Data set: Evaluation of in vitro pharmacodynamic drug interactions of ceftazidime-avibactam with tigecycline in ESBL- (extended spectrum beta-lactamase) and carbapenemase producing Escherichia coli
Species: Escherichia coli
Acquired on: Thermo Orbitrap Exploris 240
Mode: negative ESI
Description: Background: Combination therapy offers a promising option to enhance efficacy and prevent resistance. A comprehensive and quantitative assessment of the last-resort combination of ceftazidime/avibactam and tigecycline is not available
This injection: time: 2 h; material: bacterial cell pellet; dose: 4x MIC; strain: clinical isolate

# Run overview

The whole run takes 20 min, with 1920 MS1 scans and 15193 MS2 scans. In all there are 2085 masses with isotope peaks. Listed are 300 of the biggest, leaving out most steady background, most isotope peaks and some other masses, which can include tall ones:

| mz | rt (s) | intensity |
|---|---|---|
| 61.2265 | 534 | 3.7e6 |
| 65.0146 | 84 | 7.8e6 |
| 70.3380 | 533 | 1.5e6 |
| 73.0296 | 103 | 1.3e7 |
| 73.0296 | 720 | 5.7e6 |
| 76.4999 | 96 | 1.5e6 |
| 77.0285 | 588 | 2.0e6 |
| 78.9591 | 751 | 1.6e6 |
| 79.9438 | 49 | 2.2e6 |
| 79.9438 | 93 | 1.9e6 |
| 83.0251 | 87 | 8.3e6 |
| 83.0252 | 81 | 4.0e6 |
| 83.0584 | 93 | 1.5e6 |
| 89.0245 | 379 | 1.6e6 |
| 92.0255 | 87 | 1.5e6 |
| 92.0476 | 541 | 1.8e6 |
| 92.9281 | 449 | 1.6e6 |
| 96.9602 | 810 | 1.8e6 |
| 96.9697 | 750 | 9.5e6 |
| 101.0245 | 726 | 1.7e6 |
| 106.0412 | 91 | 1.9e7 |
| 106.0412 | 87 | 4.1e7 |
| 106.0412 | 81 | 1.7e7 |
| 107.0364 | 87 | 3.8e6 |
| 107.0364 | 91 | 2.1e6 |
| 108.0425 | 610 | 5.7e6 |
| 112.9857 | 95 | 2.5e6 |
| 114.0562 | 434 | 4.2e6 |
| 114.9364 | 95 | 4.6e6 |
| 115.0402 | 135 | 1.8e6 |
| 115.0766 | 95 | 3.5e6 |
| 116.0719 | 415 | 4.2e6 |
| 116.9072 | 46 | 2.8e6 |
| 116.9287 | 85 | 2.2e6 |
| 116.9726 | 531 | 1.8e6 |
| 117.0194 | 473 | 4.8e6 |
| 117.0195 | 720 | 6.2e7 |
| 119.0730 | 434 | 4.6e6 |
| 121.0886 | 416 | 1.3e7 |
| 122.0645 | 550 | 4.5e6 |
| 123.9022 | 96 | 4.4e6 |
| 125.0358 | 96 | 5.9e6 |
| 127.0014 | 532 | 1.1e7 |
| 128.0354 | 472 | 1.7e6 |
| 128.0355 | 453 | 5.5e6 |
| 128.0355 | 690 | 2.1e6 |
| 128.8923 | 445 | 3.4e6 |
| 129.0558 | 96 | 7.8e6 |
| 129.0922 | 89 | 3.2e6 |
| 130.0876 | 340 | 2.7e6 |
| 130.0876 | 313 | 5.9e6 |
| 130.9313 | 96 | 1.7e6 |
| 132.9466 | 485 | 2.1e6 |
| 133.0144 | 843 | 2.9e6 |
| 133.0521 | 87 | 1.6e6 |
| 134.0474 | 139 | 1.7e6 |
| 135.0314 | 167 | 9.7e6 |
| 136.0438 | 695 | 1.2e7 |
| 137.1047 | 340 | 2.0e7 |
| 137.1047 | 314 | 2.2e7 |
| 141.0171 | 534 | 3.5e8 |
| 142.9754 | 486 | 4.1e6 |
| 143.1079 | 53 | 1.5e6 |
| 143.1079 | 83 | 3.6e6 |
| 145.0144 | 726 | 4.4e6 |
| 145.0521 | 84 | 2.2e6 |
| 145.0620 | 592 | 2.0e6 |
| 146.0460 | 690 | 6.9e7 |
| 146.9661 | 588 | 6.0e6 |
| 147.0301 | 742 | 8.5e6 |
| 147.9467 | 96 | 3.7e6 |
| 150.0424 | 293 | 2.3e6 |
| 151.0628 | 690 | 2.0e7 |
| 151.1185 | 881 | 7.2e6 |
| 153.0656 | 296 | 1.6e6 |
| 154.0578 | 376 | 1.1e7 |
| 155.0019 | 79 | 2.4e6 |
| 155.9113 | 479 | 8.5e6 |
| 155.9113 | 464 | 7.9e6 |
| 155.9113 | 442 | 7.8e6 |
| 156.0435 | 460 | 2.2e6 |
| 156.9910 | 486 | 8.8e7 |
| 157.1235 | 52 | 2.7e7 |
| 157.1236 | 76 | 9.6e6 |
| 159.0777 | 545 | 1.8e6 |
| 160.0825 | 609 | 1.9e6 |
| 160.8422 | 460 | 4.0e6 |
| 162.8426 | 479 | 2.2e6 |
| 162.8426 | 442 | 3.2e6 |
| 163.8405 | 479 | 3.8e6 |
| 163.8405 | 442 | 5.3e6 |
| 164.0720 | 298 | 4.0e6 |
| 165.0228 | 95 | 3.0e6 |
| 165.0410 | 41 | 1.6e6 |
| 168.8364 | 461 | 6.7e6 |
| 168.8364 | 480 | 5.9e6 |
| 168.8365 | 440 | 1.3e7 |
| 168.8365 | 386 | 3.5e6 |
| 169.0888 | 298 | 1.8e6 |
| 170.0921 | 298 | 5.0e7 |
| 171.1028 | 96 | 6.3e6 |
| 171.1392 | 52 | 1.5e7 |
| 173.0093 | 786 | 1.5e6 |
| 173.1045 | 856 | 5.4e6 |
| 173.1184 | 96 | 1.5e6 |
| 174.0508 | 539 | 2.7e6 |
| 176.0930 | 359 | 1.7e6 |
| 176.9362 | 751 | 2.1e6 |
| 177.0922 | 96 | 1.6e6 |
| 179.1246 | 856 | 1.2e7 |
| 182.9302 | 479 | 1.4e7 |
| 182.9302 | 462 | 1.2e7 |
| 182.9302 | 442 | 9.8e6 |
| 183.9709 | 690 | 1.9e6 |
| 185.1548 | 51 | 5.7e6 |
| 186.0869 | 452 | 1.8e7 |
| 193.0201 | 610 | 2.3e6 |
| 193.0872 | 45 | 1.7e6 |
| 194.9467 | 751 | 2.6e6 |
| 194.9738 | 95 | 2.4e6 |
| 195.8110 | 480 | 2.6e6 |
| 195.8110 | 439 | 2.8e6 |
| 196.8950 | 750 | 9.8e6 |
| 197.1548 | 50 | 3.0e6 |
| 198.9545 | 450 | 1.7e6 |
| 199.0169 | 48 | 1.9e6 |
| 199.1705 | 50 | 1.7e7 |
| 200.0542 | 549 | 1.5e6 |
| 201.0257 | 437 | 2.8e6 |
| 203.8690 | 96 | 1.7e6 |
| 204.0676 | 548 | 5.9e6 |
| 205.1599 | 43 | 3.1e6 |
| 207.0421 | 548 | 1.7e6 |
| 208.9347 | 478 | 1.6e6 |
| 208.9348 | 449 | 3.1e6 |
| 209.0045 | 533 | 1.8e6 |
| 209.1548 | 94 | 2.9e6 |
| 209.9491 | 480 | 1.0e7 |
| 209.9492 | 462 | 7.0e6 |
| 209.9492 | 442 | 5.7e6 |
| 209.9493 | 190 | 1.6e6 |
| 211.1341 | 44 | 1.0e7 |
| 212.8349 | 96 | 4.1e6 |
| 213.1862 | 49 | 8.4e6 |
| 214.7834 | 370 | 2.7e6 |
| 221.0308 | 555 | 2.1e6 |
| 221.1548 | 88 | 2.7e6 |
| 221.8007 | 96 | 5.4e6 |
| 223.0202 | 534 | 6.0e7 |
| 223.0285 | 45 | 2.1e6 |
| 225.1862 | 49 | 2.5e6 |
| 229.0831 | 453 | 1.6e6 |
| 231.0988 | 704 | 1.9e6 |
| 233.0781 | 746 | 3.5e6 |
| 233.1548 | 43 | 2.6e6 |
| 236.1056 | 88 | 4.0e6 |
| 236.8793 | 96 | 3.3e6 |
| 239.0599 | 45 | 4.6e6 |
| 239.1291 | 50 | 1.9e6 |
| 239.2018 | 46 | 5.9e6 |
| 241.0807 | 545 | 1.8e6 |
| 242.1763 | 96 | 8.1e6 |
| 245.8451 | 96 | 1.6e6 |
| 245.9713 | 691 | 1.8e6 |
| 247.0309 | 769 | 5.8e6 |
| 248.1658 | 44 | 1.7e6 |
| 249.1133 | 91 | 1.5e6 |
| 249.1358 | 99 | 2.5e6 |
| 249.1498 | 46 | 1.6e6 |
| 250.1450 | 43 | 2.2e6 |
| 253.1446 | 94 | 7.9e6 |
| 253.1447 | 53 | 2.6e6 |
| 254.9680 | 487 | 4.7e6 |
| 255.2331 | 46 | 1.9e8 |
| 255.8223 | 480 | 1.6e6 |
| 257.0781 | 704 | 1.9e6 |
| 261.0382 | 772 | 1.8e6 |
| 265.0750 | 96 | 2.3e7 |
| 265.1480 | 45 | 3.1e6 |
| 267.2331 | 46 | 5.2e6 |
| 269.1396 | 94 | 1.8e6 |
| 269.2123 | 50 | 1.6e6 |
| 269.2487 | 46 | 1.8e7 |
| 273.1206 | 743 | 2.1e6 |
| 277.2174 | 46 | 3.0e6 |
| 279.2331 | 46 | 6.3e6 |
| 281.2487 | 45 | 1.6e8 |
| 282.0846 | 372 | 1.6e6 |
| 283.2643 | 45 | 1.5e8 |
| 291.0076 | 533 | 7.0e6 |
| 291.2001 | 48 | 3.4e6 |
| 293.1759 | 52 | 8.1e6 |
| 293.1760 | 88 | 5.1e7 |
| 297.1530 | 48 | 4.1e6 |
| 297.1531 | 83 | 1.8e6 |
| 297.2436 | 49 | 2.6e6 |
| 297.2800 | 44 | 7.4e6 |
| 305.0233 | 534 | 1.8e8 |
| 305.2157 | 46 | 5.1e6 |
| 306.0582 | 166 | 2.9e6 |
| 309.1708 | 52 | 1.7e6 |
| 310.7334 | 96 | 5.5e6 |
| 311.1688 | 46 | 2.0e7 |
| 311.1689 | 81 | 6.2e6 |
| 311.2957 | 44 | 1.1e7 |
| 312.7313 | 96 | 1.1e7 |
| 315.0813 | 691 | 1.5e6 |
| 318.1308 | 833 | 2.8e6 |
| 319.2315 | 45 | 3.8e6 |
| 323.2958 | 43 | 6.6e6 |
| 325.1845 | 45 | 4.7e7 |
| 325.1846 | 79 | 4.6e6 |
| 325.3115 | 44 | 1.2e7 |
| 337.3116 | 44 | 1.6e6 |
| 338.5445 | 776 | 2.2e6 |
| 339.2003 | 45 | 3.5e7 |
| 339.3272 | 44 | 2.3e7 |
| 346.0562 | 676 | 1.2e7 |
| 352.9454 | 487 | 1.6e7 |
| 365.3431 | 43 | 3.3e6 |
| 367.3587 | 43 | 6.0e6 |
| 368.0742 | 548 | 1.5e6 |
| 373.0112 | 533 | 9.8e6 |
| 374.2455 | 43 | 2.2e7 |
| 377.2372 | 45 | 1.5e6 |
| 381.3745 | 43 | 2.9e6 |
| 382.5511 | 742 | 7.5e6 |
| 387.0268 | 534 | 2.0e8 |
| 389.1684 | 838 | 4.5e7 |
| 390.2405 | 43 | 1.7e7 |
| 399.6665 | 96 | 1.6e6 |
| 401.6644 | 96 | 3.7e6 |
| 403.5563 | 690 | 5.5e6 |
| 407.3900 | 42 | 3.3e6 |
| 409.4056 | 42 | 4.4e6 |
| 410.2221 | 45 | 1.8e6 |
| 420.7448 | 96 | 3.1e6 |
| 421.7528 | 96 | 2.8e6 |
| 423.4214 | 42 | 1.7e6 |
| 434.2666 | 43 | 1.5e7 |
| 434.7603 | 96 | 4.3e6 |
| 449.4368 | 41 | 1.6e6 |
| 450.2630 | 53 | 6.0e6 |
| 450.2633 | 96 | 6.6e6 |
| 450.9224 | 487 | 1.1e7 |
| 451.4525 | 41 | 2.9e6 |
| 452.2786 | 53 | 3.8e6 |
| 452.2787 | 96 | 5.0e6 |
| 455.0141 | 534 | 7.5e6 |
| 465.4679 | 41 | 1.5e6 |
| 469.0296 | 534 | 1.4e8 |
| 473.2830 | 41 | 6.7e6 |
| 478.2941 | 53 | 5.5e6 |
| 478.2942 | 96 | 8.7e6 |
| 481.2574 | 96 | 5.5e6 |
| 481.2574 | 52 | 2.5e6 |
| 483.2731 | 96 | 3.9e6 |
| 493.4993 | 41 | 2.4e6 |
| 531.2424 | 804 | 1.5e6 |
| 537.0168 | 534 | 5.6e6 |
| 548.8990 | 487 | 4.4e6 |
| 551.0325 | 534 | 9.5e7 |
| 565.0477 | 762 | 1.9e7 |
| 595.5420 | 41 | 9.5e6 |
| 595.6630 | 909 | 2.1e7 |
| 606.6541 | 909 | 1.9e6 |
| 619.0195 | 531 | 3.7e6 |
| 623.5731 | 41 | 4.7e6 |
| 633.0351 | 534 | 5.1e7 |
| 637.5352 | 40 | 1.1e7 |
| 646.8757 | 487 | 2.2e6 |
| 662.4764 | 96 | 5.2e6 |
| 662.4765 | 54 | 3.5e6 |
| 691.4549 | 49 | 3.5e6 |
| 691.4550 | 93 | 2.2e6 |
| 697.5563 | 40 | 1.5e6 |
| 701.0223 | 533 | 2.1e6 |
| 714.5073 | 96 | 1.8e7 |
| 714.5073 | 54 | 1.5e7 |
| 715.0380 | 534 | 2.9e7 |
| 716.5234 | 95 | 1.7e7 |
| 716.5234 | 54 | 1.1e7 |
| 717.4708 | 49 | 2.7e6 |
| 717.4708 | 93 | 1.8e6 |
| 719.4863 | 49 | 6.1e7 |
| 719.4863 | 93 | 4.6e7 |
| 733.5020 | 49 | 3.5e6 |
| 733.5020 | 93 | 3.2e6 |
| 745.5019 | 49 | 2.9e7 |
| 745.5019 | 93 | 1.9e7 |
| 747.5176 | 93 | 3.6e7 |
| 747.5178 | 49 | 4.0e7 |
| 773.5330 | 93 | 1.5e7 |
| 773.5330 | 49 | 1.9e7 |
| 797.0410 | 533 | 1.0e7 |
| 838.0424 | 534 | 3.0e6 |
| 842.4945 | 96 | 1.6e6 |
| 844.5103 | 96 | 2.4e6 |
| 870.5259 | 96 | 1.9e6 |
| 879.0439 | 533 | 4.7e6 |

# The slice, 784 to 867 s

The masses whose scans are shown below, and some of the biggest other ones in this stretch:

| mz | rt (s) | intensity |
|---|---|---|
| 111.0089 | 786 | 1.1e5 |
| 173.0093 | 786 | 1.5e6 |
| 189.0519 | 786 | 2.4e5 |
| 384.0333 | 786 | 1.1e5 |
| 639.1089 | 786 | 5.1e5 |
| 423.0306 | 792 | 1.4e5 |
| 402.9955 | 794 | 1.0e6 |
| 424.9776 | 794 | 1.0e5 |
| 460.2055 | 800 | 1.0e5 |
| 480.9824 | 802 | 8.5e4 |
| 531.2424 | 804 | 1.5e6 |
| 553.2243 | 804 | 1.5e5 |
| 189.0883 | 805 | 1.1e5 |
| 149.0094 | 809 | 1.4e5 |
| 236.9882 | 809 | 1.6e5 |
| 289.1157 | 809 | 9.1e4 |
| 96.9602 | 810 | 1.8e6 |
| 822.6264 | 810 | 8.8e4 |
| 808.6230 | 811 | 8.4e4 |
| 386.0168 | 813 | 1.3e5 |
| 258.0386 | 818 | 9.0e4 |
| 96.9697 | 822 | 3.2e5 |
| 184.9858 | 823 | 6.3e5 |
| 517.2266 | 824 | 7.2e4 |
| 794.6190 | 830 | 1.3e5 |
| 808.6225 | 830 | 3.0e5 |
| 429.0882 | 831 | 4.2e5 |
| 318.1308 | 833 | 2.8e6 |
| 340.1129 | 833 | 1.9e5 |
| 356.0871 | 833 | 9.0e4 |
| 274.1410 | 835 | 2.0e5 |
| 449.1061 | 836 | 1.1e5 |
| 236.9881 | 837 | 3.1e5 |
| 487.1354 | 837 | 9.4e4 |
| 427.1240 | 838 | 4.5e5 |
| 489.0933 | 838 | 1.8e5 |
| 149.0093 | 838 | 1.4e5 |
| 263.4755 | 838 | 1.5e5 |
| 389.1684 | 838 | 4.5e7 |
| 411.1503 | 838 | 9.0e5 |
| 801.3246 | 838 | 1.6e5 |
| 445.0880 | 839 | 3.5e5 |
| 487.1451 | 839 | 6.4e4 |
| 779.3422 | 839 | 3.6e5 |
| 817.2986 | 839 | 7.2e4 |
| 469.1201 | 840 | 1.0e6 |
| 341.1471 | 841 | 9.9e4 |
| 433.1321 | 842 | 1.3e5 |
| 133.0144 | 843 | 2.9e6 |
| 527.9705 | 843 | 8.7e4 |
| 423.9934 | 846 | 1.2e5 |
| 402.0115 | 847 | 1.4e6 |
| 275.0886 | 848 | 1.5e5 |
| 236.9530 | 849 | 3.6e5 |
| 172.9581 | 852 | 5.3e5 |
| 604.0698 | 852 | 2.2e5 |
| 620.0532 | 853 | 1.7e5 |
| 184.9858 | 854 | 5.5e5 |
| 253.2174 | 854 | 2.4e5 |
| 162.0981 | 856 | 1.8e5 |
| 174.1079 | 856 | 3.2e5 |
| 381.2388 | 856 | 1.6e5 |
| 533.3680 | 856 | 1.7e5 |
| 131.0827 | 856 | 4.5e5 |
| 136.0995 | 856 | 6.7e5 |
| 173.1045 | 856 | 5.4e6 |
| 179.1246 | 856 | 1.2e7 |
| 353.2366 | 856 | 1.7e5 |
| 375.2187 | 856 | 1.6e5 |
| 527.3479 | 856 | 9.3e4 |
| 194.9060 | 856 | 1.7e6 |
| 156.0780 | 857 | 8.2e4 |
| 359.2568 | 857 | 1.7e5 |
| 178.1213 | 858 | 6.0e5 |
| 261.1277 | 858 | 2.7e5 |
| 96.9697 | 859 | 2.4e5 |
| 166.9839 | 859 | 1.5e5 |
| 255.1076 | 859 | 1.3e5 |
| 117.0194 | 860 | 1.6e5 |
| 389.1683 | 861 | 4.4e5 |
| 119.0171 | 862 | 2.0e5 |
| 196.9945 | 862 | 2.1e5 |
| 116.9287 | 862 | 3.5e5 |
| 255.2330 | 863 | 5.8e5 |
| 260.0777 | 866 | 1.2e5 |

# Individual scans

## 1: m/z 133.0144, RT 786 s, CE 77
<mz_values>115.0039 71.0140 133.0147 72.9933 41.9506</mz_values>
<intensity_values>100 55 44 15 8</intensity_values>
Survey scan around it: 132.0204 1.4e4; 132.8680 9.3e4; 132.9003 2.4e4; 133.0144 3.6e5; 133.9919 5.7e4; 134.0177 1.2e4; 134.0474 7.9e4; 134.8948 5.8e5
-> Ion formula C4H5O5-; adduct and structure open.
Peak assignments:
- 133.0147 C4H5O5- (precursor)
- 115.0039 C4H3O4- (H2O lost)
- 72.9933 C2HO3- (C2H4O2 lost)
- 71.0140 C3H3O2- (CH2O3 lost)

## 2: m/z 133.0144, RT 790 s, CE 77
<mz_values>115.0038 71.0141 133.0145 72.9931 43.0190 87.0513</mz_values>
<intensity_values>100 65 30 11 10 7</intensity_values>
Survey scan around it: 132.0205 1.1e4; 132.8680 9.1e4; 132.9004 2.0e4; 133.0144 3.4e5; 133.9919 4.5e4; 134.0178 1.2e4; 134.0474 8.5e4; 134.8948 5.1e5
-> Ion formula C4H5O5-; adduct and structure open.
Peak assignments:
- 133.0145 C4H5O5- (precursor)
- 115.0038 C4H3O4- (H2O lost)
- 72.9931 C2HO3- (C2H4O2 lost)
- 71.0141 C3H3O2- (CH2O3 lost)
- 43.0190 C2H3O- (C2H2O4 lost)

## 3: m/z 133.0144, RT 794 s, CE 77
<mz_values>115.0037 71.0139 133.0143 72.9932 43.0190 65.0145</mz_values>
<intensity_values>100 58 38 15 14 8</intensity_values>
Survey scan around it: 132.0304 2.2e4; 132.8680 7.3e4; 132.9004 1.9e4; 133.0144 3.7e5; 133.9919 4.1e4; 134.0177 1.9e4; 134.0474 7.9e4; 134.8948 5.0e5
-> Ion formula C4H5O5-; adduct and structure open.
Peak assignments:
- 133.0143 C4H5O5- (precursor)
- 115.0037 C4H3O4- (H2O lost)
- 72.9932 C2HO3- (C2H4O2 lost)
- 71.0139 C3H3O2- (CH2O3 lost)
- 43.0190 C2H3O- (C2H2O4 lost)

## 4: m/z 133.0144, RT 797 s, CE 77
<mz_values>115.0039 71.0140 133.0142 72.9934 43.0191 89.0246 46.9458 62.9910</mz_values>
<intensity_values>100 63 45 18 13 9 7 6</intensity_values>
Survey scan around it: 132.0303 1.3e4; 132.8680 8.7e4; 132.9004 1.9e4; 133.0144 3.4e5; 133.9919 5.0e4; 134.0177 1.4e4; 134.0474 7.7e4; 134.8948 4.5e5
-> Putatively Malic acid (C4H6O5, [M-H]-): O=C(O)CC(O)C(=O)O.
Peak assignments:
- 133.0142 C4H5O5- (precursor)
- 115.0039 C4H3O4- (H2O lost)
- 89.0246 C3H5O3- (CO2 lost)
- 72.9934 C2HO3- (C2H4O2 lost)
- 71.0140 C3H3O2- (CH2O3 lost)
- 43.0191 C2H3O- (C2H2O4 lost)

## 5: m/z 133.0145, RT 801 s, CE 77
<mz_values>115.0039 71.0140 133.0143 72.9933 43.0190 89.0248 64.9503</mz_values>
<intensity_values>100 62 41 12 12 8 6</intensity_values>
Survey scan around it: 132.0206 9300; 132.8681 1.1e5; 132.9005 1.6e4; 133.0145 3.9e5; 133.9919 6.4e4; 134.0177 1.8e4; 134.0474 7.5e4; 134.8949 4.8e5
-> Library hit: Malic acid; C4H6O5; [M-H]-; O=C(O)CC(O)C(=O)O.
Peak assignments:
- 133.0143 C4H5O5- (precursor)
- 115.0039 C4H3O4- (H2O lost)
- 89.0248 C3H5O3- (CO2 lost)
- 72.9933 C2HO3- (C2H4O2 lost)
- 71.0140 C3H3O2- (CH2O3 lost)
- 43.0190 C2H3O- (C2H2O4 lost)

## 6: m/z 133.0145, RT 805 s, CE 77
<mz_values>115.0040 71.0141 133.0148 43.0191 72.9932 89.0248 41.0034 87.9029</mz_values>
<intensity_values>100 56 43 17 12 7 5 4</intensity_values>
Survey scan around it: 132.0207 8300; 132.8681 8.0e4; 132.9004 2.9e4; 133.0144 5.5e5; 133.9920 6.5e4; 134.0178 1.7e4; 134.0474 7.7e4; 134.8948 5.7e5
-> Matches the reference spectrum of Malic acid. Formula C4H6O5, ion [M-H]-, structure O=C(O)CC(O)C(=O)O.
Peak assignments:
- 133.0148 C4H5O5- (precursor)
- 115.0040 C4H3O4- (H2O lost)
- 89.0248 C3H5O3- (CO2 lost)
- 72.9932 C2HO3- (C2H4O2 lost)
- 71.0141 C3H3O2- (CH2O3 lost)
- 43.0191 C2H3O- (C2H2O4 lost)
- 41.0034 C2HO- (C2H4O4 lost)

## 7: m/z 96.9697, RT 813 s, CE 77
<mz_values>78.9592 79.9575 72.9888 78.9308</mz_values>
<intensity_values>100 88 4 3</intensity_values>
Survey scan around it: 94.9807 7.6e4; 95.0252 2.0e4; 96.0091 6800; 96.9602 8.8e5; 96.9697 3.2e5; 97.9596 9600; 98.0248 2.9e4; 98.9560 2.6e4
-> Likely inorganic or metal-containing ion. The spectrum may be mixed.

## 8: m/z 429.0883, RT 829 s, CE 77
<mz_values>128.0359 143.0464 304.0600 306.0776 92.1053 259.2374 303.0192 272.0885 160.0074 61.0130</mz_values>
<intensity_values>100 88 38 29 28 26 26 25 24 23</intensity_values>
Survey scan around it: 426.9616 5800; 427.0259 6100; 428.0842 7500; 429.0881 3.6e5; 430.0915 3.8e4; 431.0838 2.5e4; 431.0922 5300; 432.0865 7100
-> Candidate ion formulas, none certain: C19H17N4O6S- 0.15.

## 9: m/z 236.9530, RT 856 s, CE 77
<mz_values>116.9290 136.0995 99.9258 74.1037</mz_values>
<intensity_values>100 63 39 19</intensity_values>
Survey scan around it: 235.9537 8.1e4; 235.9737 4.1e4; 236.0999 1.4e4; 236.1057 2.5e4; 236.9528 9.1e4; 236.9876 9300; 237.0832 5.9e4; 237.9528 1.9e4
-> Likely inorganic or metal-containing ion. This scan alone may not settle the call.

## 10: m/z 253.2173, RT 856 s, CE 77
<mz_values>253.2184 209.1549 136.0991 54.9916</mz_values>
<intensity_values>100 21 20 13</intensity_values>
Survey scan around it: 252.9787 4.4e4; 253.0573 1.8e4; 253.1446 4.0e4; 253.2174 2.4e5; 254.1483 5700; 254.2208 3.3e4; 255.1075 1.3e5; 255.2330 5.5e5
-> Likely formula C16H30O2 ([M-H]-, ion C16H29O2-).

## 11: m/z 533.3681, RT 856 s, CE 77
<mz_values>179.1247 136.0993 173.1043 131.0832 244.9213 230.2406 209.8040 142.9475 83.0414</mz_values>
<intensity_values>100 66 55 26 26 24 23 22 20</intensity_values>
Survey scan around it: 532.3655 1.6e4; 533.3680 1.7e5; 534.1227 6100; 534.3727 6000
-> Unassigned.

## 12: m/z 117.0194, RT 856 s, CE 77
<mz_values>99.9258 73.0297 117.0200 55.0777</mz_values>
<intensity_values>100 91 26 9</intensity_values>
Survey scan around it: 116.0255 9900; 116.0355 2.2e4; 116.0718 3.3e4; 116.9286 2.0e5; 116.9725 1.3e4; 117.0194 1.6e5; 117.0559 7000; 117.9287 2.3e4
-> Ion formula C4H5O4-; adduct and structure open. The spectrum may be mixed.

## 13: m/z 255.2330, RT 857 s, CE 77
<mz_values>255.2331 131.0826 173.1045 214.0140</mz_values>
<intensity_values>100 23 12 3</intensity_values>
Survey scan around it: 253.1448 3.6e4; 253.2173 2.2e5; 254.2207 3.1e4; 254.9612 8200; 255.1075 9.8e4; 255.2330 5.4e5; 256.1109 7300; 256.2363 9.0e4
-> Ion formula C16H31O2-; adduct and structure open.

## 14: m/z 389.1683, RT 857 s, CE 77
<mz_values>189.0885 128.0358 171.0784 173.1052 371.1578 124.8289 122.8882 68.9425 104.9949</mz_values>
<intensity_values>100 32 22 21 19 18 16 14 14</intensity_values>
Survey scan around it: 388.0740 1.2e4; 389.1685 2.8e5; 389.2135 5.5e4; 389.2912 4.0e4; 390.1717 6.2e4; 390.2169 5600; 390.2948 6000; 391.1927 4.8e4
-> Best ion formula, uncertain: C15H25N4O8-.
Chance of each structure for C15H26N4O8 [M-H]-:
- 27% alanyl-gamma-glutamyl-meso-diaminopimelic acid, CC(N)C(=O)NC(CCC(=O)NC(CCCC(N)C(=O)O)C(=O)O)C(=O)O
- 3% CC(NC(=O)CCC(N)C(=O)O)C(=O)NC(C)C(=O)NC(CCO)C(=O)O (in silico)
- 70% not listed
Peak assignments:
- 371.1578 C15H23N4O7- (H2O lost)
- 189.0885 C7H13N2O4-
- 173.1052 C6H13N4O2-
- 171.0784 C7H11N2O3-
- 128.0358 C5H6NO3-

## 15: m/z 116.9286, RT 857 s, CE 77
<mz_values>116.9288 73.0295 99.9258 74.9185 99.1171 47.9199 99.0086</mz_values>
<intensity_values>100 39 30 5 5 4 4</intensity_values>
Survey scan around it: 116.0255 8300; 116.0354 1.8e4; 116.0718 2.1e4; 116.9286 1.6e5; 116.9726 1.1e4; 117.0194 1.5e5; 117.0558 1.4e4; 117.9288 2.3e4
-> Unknown. The spectrum may be mixed.

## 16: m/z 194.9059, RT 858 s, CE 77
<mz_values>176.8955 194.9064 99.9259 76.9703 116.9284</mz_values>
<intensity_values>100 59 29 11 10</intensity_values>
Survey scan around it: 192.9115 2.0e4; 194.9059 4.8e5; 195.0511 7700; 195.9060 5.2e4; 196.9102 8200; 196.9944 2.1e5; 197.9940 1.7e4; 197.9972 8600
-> Likely inorganic or metal-containing ion.

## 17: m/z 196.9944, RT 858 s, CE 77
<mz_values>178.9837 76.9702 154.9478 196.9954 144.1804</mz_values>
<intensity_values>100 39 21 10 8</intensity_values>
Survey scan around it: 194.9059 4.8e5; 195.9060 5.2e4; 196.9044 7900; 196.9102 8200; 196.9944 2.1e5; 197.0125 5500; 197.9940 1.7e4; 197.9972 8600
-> Likely inorganic or metal-containing ion. This scan alone may not settle the call.

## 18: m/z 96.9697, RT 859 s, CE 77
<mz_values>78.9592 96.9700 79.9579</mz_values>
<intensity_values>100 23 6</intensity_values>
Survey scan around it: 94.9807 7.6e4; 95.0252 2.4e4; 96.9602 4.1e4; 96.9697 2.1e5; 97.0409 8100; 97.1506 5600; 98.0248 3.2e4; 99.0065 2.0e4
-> Best ion formula, uncertain: CH2ClO3-. This scan alone may not settle the call.
Chance of each structure for CH3ClO3 [M-H]-:
- 22% chloromethanetriol, OC(O)(O)Cl
- 78% not listed
Peak assignments:
- 96.9700 CH2ClO3- (precursor)
- 78.9592 CClO2- (H2O lost)

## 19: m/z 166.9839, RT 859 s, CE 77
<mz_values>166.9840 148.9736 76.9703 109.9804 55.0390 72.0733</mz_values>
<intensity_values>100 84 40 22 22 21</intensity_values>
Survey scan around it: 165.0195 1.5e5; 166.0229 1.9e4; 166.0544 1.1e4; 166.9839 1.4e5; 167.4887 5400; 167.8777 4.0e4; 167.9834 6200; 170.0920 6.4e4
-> Likely inorganic or metal-containing ion.

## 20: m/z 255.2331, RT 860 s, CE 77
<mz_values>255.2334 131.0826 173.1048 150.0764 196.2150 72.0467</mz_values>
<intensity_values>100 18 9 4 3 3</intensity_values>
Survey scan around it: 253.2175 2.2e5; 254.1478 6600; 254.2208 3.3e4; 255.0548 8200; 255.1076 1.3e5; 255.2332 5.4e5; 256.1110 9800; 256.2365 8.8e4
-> Ion formula C16H31O2-; adduct and structure open.

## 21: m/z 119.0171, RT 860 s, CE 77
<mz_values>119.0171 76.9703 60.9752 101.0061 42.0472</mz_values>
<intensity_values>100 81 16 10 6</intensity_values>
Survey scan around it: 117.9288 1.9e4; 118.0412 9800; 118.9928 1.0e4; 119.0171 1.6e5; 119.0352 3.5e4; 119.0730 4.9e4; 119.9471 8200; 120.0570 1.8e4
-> Best ion formula, uncertain: C4H7O2S-. Likely class: Sulfonyls.
Peak assignments:
- 119.0171 C4H7O2S- (precursor)
- 101.0061 C4H5OS- (H2O lost)
- 76.9703 CHO2S- (C3H6 lost)
- 60.9752 CHOS- (C3H6O lost)

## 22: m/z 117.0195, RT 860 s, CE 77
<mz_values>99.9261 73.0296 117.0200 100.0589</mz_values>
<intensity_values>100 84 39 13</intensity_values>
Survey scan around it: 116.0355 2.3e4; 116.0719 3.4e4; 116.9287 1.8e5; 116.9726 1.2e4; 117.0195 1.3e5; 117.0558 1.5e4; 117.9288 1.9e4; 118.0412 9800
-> Ion formula C4H5O4-; adduct and structure open. The spectrum may be mixed.

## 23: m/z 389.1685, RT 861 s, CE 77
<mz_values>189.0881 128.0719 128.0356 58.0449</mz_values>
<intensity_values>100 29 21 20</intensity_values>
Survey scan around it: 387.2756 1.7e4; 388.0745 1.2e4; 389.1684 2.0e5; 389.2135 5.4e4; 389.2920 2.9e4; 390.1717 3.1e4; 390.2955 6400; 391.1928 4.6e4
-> Likely formula C15H26N4O8 ([M-H]-, ion C15H25N4O8-).
Chance of each structure for C15H26N4O8 [M-H]-:
- 49% alanyl-gamma-glutamyl-meso-diaminopimelic acid, CC(N)C(=O)NC(CCC(=O)NC(CCCC(N)C(=O)O)C(=O)O)C(=O)O
- 7% CC(N)C(=O)NC(CCC(=O)O)C(=O)NC(CCCC(N)C(=O)O)C(=O)O
- 44% not listed
Peak assignments:
- 189.0881 C7H13N2O4-
- 128.0719 C6H10NO2-
- 128.0356 C5H6NO3-

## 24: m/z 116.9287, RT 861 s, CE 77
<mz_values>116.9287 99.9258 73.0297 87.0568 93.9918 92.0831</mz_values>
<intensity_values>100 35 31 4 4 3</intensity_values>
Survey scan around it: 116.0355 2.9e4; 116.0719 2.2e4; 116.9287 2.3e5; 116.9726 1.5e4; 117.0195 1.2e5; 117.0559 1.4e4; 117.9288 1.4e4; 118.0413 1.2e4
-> Likely inorganic or metal-containing ion. This scan alone may not settle the call.

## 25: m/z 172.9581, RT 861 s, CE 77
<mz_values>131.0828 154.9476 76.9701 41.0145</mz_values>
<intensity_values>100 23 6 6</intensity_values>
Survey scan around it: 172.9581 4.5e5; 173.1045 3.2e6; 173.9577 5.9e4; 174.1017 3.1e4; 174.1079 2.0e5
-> Unknown. The spectrum may be mixed.

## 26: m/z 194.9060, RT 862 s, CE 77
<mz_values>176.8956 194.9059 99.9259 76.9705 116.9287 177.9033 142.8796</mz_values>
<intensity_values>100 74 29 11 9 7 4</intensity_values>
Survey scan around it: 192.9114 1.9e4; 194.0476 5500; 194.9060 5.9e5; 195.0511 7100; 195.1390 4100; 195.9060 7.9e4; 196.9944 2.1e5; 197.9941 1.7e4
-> Likely inorganic or metal-containing ion.

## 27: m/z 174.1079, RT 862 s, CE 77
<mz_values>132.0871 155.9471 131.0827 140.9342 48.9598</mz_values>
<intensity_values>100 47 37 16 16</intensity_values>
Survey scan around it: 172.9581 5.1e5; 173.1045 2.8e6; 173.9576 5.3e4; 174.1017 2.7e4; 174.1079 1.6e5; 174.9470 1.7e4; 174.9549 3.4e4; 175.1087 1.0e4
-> Ion formula C6H13N4O2-; adduct and structure open. What was isolated is the M+1 isotope of that ion.

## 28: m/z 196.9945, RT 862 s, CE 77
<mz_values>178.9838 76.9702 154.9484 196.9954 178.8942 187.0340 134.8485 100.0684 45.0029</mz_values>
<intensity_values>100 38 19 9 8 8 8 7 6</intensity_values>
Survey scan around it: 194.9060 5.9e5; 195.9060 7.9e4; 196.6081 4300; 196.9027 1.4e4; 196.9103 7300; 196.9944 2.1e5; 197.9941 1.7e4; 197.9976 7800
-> Likely inorganic or metal-containing ion.

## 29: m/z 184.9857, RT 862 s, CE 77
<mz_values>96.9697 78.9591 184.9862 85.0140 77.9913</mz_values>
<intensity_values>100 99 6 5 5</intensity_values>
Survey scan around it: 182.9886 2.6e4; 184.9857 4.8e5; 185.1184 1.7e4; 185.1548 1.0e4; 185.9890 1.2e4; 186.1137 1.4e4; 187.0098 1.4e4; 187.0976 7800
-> [M-H]- of C3H7O7P; a weak lead is 3-phosphoglyceric acid, O=C(O)C(O)COP(=O)(O)O or something close to it.
Chance of each structure for C3H7O7P [M-H]-:
- 41% 3-phosphoglyceric acid, O=C(O)C(O)COP(=O)(O)O
- 24% 2-phosphoglyceric acid, O=C(O)C(CO)OP(=O)(O)O
- 35% not listed
Peak assignments:
- 184.9862 C3H6O7P- (precursor)
- 96.9697 H2O4P- (C3H4O3 lost)
- 78.9591 O3P- (C3H6O4 lost)

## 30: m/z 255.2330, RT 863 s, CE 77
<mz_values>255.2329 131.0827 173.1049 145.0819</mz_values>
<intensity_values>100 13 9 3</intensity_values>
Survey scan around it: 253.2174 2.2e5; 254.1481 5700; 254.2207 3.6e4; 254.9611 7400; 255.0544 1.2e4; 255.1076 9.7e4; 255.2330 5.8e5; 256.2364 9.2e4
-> Best ion formula, uncertain: C16H31O2-.

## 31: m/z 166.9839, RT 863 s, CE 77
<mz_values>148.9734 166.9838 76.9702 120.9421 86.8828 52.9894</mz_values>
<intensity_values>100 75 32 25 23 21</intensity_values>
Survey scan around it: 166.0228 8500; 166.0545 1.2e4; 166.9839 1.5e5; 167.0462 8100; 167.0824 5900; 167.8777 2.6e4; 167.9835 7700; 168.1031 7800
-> Likely inorganic or metal-containing ion.

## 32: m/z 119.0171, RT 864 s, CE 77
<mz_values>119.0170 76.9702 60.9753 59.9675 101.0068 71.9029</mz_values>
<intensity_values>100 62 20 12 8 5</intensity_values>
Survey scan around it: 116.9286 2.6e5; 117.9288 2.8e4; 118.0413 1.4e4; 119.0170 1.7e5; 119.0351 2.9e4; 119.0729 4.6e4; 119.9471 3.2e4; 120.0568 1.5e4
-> Best ion formula, uncertain: C4H7O2S-. Likely class: Sulfonyls.
Peak assignments:
- 119.0170 C4H7O2S- (precursor)
- 101.0068 C4H5OS- (H2O lost)
- 76.9702 CHO2S- (C3H6 lost)
- 60.9753 CHOS- (C3H6O lost)

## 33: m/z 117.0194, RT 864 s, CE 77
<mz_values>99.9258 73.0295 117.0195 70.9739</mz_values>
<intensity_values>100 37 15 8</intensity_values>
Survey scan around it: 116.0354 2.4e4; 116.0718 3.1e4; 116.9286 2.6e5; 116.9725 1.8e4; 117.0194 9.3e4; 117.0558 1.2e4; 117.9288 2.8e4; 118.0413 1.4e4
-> Ion formula C4H5O4-; adduct and structure open. The spectrum may be mixed.

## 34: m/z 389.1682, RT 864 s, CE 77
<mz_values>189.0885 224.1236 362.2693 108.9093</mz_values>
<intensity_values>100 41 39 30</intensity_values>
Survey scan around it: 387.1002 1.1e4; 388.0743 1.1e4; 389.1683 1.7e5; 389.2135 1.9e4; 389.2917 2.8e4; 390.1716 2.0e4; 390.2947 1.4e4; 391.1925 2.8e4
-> Best ion formula, uncertain: C15H25N4O8-. This scan alone may not settle the call.

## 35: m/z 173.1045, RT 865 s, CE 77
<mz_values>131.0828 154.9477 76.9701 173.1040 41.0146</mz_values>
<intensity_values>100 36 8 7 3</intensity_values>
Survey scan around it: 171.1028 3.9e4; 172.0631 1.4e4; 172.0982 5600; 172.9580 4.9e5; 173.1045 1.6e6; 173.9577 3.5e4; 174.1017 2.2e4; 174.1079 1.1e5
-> [M-H]- of C6H14N4O2, probably Arginine, NC(N)=NCCCC(N)C(=O)O.
Chance of each structure for C6H14N4O2 [M-H]-:
- 89% Arginine, NC(N)=NCCCC(N)C(=O)O
- 11% not listed
Peak assignments:
- 173.1040 C6H13N4O2- (precursor)
- 131.0828 C5H11N2O2- (CH2N2 lost)

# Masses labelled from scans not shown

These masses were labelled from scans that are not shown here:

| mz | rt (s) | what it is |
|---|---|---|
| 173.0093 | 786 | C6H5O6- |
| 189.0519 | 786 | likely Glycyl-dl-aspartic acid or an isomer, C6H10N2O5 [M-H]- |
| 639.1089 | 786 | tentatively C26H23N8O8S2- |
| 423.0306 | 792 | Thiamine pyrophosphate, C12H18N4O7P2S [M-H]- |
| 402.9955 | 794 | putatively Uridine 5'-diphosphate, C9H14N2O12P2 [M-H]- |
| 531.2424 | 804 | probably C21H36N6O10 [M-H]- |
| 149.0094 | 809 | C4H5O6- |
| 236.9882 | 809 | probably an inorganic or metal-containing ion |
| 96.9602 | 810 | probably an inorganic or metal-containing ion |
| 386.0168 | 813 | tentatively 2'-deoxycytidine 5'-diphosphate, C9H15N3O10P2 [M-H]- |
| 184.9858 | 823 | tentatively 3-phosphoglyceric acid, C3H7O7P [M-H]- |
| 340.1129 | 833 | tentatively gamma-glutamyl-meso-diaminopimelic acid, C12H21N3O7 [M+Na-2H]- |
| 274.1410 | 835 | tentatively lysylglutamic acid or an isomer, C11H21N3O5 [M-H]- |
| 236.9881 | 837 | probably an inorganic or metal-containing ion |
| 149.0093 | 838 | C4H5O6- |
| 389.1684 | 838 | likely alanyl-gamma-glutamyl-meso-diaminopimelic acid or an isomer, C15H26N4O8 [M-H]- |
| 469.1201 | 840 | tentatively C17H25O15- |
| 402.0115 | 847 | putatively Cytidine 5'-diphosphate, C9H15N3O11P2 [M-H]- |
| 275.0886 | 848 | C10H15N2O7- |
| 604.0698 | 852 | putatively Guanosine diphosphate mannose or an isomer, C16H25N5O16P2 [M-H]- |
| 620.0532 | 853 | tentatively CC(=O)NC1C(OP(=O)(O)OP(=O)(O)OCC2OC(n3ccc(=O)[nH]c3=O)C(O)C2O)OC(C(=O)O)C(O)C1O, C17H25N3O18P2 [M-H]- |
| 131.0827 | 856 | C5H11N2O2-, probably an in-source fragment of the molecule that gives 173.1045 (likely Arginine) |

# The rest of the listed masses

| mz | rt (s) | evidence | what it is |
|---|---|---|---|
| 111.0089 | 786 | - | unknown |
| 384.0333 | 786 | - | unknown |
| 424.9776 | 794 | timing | probably [M+Na-2H]- of the molecule that gives 402.9955 (putatively Uridine 5'-diphosphate) |
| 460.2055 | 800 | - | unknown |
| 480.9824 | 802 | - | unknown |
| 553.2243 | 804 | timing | probably [M+Na-2H]- of the molecule that gives 531.2424 (C21H36N6O10) |
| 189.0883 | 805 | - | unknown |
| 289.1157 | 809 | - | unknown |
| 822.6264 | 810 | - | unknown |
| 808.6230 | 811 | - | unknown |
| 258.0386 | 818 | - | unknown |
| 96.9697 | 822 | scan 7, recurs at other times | probably an inorganic or metal-containing ion (perhaps background, or a peak's tail) |
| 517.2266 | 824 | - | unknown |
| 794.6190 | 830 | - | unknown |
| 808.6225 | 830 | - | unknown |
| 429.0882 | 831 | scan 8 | unknown |
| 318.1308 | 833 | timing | probably [M-H]- of the molecule that gives 340.1129 (tentatively gamma-glutamyl-meso-diaminopimelic acid) |
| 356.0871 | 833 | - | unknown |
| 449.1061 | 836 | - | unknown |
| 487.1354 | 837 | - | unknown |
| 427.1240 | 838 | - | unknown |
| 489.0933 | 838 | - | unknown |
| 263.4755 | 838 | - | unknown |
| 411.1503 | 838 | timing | probably [M+Na-2H]- of the molecule that gives 389.1684 (C15H26N4O8) |
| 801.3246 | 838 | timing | probably [2M+Na-2H]- of the molecule that gives 389.1684 (C15H26N4O8) |
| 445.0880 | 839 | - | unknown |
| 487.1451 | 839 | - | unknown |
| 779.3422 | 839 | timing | probably [2M-H]- of the molecule that gives 389.1684 (C15H26N4O8) |
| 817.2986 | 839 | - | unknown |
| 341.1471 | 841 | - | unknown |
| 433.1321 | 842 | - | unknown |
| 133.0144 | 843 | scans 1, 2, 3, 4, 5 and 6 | putatively Malic acid, C4H6O5 [M-H]- |
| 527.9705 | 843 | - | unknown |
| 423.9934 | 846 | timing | probably [M+Na-2H]- of the molecule that gives 402.0115 (putatively Cytidine 5'-diphosphate) |
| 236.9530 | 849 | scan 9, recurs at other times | probably an inorganic or metal-containing ion (perhaps background, or a peak's tail) |
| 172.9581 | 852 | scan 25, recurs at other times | unknown (perhaps background, or a peak's tail) |
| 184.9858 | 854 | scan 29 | tentatively 3-phosphoglyceric acid or an isomer, C3H7O7P [M-H]- |
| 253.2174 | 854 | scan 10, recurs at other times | probably C16H30O2 [M-H]- (perhaps background, or a peak's tail) |
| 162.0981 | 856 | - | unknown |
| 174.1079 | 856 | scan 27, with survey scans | probably an isotope peak of 173.1045 |
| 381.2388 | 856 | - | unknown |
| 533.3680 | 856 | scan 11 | unknown |
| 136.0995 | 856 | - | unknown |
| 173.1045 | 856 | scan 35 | likely Arginine, C6H14N4O2 [M-H]- |
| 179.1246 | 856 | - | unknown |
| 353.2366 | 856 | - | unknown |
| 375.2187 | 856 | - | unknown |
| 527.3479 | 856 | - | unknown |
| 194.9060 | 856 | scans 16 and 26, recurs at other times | probably an inorganic or metal-containing ion (perhaps background, or a peak's tail) |
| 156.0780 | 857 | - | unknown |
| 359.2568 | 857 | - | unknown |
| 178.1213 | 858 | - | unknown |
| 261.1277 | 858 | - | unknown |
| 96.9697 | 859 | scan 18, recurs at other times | tentatively CH2ClO3- (perhaps background, or a peak's tail) |
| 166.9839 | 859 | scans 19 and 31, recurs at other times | probably an inorganic or metal-containing ion (perhaps background, or a peak's tail) |
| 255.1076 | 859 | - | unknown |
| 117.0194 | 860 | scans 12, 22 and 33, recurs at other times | probably C4H5O4- (the spectrum may be mixed) (perhaps background, or a peak's tail) |
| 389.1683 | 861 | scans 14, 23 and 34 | probably C15H26N4O8 [M-H]- |
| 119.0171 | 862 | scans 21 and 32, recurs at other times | tentatively C4H7O2S- (perhaps background, or a peak's tail) |
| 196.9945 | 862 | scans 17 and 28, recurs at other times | probably an inorganic or metal-containing ion (perhaps background, or a peak's tail) |
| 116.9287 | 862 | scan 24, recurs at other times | probably an inorganic or metal-containing ion (perhaps background, or a peak's tail) |
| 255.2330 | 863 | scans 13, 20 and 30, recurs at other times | probably C16H31O2- (perhaps background, or a peak's tail) |
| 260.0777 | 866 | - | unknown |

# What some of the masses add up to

- At 794 s, 2 masses probably come from one molecule, putatively Uridine 5'-diphosphate (C9H14N2O12P2): 402.9955 [M-H]- and 424.9776 [M+Na-2H]-.
- At 804 s, 2 masses probably come from one molecule, C21H36N6O10: 531.2424 [M-H]- and 553.2243 [M+Na-2H]-.
- At 833 s, 2 masses probably come from one molecule, tentatively gamma-glutamyl-meso-diaminopimelic acid (C12H21N3O7): 340.1129 [M+Na-2H]- and 318.1308 [M-H]-.
- At 838 s, 4 masses probably come from one molecule, likely alanyl-gamma-glutamyl-meso-diaminopimelic acid or an isomer (C15H26N4O8): 389.1684 [M-H]-, 411.1503 [M+Na-2H]-, 779.3422 [2M-H]- and 801.3246 [2M+Na-2H]-.
- At 847 s, 2 masses probably come from one molecule, putatively Cytidine 5'-diphosphate (C9H15N3O11P2): 402.0115 [M-H]- and 423.9934 [M+Na-2H]-.
- At 856 s, 2 masses probably come from one molecule, likely Arginine (C6H14N4O2): 173.1045 [M-H]- and 131.0827 fragment.